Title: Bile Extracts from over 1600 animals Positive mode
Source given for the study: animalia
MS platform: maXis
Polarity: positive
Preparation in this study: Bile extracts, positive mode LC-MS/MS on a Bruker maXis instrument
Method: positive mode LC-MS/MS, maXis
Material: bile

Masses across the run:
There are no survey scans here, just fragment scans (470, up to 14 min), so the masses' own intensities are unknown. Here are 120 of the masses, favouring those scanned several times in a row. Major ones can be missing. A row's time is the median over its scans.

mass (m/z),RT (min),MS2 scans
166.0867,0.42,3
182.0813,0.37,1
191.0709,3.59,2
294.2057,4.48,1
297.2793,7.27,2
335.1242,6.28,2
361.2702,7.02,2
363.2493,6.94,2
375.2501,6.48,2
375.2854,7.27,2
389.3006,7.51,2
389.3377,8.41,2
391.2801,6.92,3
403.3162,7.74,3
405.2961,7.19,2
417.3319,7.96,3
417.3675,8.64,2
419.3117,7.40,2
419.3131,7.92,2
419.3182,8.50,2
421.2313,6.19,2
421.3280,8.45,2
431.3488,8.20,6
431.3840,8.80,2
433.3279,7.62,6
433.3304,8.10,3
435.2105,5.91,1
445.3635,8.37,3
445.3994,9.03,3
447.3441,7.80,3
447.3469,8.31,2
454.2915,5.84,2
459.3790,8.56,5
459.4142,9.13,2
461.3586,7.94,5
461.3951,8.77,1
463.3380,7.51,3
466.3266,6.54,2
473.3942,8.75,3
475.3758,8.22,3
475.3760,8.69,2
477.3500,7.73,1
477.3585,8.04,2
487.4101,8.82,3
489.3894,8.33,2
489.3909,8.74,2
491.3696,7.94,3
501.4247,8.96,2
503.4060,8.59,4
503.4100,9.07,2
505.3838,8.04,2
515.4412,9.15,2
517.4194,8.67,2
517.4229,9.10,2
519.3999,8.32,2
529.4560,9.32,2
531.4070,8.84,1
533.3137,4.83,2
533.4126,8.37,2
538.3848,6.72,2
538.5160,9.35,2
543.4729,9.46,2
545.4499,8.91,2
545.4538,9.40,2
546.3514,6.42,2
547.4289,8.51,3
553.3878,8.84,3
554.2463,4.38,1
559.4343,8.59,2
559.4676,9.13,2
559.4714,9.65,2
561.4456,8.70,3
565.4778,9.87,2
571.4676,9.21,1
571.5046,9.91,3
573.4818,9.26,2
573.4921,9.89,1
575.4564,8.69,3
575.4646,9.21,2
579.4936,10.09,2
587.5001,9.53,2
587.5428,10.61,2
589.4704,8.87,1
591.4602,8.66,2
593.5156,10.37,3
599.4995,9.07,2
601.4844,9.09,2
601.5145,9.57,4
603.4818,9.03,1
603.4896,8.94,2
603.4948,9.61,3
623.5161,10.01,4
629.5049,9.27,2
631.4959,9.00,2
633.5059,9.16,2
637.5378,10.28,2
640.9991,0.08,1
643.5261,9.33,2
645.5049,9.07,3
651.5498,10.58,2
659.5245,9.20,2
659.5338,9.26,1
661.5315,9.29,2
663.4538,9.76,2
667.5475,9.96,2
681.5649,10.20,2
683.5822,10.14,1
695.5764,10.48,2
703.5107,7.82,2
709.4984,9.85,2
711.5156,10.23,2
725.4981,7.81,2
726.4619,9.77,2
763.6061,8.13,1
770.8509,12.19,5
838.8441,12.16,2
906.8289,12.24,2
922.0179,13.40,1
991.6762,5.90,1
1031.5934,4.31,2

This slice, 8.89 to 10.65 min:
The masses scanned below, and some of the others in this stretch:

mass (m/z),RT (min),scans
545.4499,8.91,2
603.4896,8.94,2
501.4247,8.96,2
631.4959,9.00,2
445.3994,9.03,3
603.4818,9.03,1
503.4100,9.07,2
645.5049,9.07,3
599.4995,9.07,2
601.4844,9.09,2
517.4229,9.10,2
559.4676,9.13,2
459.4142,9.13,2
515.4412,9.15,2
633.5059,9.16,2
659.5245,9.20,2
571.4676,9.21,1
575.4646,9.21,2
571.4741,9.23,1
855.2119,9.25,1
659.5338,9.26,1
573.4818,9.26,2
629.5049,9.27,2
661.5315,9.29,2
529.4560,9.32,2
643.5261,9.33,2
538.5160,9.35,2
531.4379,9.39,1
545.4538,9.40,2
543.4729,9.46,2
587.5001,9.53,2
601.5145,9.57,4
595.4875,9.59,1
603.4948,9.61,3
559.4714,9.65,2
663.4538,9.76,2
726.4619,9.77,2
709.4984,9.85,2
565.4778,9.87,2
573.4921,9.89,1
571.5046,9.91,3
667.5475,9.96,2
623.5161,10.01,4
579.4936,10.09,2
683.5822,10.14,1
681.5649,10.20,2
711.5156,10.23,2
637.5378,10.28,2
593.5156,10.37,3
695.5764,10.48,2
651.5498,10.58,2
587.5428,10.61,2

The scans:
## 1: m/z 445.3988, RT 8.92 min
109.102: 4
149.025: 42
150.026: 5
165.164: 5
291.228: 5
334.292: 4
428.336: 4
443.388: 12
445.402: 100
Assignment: By mass alone: 165.164 C12H21+, 109.102 C8H13+. No formula scored well. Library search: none.

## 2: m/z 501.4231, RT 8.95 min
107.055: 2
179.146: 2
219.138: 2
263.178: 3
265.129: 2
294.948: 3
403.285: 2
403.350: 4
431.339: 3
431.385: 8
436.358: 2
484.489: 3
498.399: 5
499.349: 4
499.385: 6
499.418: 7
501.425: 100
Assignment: Best ion formula, uncertain: C31H58NaO3+. Another ion of the same compound would help confirm this.

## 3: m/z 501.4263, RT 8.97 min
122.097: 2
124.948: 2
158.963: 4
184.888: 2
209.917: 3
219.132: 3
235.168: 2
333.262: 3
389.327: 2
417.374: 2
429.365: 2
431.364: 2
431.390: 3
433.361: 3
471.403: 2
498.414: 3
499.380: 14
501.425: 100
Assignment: Losses from the precursor: C5H8 to 433.361. By mass alone: 122.097 C8H12N+. No formula scored well. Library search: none.

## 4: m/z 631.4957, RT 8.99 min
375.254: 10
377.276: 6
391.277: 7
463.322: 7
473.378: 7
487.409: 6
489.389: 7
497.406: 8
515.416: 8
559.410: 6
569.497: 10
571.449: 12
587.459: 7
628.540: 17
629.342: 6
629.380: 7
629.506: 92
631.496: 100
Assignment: Best ion formula, uncertain: C37H68NaO6+. A better scan would help confirm this.

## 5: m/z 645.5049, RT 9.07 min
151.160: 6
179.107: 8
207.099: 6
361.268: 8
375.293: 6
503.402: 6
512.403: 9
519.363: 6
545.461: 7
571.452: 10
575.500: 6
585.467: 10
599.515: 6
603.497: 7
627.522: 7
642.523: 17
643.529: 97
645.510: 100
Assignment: Best ion formula, uncertain: C38H70NaO6+. A better scan would help confirm this.

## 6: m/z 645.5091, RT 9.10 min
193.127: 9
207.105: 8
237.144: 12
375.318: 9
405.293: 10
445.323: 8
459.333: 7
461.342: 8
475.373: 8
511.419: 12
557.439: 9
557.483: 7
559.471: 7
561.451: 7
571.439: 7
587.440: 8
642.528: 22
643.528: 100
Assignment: Best ion formula, uncertain: C38H70NaO6+. A better scan would help confirm this. Some main peaks are unassigned, so the spectrum may be mixed.

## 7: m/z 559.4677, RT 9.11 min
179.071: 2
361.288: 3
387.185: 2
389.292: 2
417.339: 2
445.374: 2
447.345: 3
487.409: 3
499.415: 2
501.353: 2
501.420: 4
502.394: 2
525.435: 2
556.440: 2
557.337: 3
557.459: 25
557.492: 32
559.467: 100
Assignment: The ion is C34H64NaO4+. Another ion of the same compound would help confirm this.

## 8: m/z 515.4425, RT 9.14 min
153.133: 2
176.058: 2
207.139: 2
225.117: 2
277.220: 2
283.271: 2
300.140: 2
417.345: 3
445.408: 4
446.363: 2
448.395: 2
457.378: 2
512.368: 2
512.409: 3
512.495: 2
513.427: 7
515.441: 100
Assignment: The ion is C32H60NaO3+. Another ion of the same compound would help confirm this.

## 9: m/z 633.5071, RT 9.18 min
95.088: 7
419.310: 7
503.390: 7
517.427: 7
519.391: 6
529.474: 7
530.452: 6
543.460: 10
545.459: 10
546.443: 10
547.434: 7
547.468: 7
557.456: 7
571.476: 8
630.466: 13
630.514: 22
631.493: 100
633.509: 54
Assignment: Best ion formula, uncertain: C39H69O6+. A better scan would help confirm this.

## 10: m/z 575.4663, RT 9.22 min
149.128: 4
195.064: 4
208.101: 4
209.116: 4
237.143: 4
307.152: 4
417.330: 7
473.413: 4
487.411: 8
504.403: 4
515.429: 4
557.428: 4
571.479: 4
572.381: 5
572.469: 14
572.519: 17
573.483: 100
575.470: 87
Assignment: Best ion formula, uncertain: C36H63O5+. A better scan would help confirm this. Some main peaks are unassigned, so the spectrum may be mixed.

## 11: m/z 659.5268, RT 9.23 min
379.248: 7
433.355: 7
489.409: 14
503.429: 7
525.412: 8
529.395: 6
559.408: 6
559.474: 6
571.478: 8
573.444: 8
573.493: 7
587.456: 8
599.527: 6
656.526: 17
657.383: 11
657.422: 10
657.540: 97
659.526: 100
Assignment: Best ion formula, uncertain: C39H72NaO6+. A better scan would help confirm this.

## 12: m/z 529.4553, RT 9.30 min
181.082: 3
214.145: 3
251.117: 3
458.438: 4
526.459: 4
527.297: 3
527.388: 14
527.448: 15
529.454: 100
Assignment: Best ion formula, uncertain: C33H62NaO3+. Another ion of the same compound would help confirm this.

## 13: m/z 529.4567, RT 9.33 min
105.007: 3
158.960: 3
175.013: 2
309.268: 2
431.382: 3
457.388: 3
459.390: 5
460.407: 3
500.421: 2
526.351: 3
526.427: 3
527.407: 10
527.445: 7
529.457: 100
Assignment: The ion is C33H62NaO3+. Another ion of the same compound would help confirm this.

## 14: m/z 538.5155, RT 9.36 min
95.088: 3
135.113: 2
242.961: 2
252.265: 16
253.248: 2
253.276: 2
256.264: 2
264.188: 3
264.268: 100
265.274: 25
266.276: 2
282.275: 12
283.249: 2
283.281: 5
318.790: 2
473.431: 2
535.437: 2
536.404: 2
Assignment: C34H67NO3, seen as [M+H]+: Cer 18:1;O2/16:0. (ceramide).
Fragment ions:
- 264.268 = C18H34N+
- 256.264 = C16H34NO+

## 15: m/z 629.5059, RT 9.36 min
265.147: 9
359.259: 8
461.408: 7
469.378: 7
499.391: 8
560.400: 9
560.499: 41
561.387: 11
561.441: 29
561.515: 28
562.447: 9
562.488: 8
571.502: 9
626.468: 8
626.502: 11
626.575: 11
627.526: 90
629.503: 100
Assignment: Losses from the precursor: C5H8 to 561.441. No formula scored well. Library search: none.

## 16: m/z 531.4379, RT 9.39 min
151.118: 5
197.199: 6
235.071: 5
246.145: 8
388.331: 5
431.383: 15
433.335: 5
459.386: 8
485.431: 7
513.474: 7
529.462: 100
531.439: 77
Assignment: The ion is C32H60NaO4+. A better scan would help confirm this.

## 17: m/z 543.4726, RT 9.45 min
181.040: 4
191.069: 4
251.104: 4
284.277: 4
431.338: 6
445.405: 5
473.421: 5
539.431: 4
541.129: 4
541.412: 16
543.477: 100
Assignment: The ion is C34H64NaO3+. Another ion of the same compound would help confirm this.

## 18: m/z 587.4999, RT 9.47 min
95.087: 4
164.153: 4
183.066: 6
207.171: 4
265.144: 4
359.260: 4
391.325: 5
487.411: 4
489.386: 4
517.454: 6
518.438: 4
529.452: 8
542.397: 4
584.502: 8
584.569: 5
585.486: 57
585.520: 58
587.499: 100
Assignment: The ion is C36H68NaO4+. Another ion of the same compound would help confirm this.

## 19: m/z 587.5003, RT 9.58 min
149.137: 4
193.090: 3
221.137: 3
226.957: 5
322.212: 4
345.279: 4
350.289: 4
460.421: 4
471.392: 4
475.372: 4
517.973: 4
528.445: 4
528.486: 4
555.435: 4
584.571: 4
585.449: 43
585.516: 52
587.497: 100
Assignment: The ion is C36H68NaO4+. Another ion of the same compound would help confirm this.

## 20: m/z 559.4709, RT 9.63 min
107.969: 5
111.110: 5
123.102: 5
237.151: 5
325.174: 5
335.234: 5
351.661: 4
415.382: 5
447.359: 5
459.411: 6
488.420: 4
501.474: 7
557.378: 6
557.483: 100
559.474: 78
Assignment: Best ion formula, uncertain: C36H63O4+. A better scan would help confirm this.

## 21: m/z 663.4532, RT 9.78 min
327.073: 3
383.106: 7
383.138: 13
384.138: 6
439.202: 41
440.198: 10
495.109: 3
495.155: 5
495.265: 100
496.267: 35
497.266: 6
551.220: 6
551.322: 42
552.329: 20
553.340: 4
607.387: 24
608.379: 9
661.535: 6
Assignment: Likely Tris(2,4-di-tert-butylphenyl)phosphate, CC(C)(C)c1ccc(OP(=O)(Oc2ccc(C(C)(C)C)cc2C(C)(C)C)Oc2ccc(C(C)(C)C)cc2C(C)(C)C)c(C(C)(C)C)c1 (C42H63O4P, [M+H]+). Likely class: Organic phosphoric acids and derivatives.
Candidates for C42H63O4P [M+H]+, with the chance of each:
- Tris(2,4-di-tert-butylphenyl)phosphate, CC(C)(C)c1ccc(OP(=O)(Oc2ccc(C(C)(C)C)cc2C(C)(C)C)Oc2ccc(C(C)(C)C)cc2C(C)(C)C)c(C(C)(C)C)c1: 82%
- other: 18%
Fragment ions:
- 607.387 = C38H56O4P+ (loss of C4H8)
- 553.340 = C34H50O4P+
- 495.265 = C30H40O4P+
- 439.202 = C26H32O4P+
- 383.138 = C22H24O4P+

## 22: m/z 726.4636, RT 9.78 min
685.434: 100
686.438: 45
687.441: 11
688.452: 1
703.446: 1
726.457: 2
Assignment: Tentative formulas, best first: C35H68NO14+, score 0.11. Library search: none.

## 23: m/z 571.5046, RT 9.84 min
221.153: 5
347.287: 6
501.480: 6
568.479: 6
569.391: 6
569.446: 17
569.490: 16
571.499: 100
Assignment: The ion is C36H68NaO3+. Another ion of the same compound would help confirm this.

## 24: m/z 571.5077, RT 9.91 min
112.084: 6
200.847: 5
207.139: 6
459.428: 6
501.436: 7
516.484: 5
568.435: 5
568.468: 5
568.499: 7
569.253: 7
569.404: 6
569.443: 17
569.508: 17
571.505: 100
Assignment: Best ion formula, uncertain: C36H68NaO3+. Another ion of the same compound would help confirm this.

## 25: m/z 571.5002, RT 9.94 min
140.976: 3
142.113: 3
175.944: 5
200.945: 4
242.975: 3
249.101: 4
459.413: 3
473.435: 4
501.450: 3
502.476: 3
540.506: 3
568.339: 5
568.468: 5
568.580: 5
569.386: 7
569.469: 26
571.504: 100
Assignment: Best ion formula, uncertain: C36H68NaO3+. Another ion of the same compound would help confirm this.

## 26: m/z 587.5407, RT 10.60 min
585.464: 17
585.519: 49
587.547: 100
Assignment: Reads as inorganic or metal-containing ion. A better scan would help confirm this.

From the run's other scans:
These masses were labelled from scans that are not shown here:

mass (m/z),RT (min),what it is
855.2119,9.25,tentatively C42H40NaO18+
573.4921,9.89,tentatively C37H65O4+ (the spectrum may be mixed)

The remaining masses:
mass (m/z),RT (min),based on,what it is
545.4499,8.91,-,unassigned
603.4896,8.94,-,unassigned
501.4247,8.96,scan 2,tentatively C31H58NaO3+
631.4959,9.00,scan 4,tentatively C37H68NaO6+
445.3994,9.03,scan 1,unassigned
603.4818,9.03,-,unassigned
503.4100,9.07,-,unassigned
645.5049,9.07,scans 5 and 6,tentatively C38H70NaO6+
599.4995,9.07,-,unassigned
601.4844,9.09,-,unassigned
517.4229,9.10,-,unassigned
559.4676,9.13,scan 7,probably C34H64NaO4+
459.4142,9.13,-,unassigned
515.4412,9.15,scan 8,probably C32H60NaO3+
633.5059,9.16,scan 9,tentatively C39H69O6+
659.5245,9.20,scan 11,tentatively C39H72NaO6+
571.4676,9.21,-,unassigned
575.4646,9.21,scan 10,tentatively C36H63O5+ (the spectrum may be mixed)
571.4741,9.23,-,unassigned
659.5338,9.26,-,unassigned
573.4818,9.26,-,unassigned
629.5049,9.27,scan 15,unassigned
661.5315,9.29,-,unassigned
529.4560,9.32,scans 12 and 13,tentatively C33H62NaO3+
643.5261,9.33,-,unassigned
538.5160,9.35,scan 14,"putatively Cer 18:1;O2/16:0, C34H67NO3 [M+H]+"
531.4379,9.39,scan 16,probably C32H60NaO4+
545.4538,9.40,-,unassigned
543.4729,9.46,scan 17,probably C34H64NaO3+
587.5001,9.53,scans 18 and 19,probably C36H68NaO4+
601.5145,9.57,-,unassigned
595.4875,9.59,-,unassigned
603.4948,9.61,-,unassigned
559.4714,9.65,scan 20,tentatively C36H63O4+
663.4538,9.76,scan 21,"likely Tris(2,4-di-tert-butylphenyl)phosphate, C42H63O4P [M+H]+, usually a lab contaminant"
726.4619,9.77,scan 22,unassigned
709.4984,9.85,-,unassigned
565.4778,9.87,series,"likely a PEG-type polymer or detergent, one of a series with steps of C2H4O"
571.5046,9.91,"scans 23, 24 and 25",probably C36H68NaO3+
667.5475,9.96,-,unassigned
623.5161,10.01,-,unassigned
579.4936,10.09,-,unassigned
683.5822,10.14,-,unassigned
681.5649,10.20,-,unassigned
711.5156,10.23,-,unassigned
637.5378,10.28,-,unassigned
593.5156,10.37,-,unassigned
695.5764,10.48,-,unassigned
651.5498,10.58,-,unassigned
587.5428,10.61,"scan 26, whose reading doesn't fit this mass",unassigned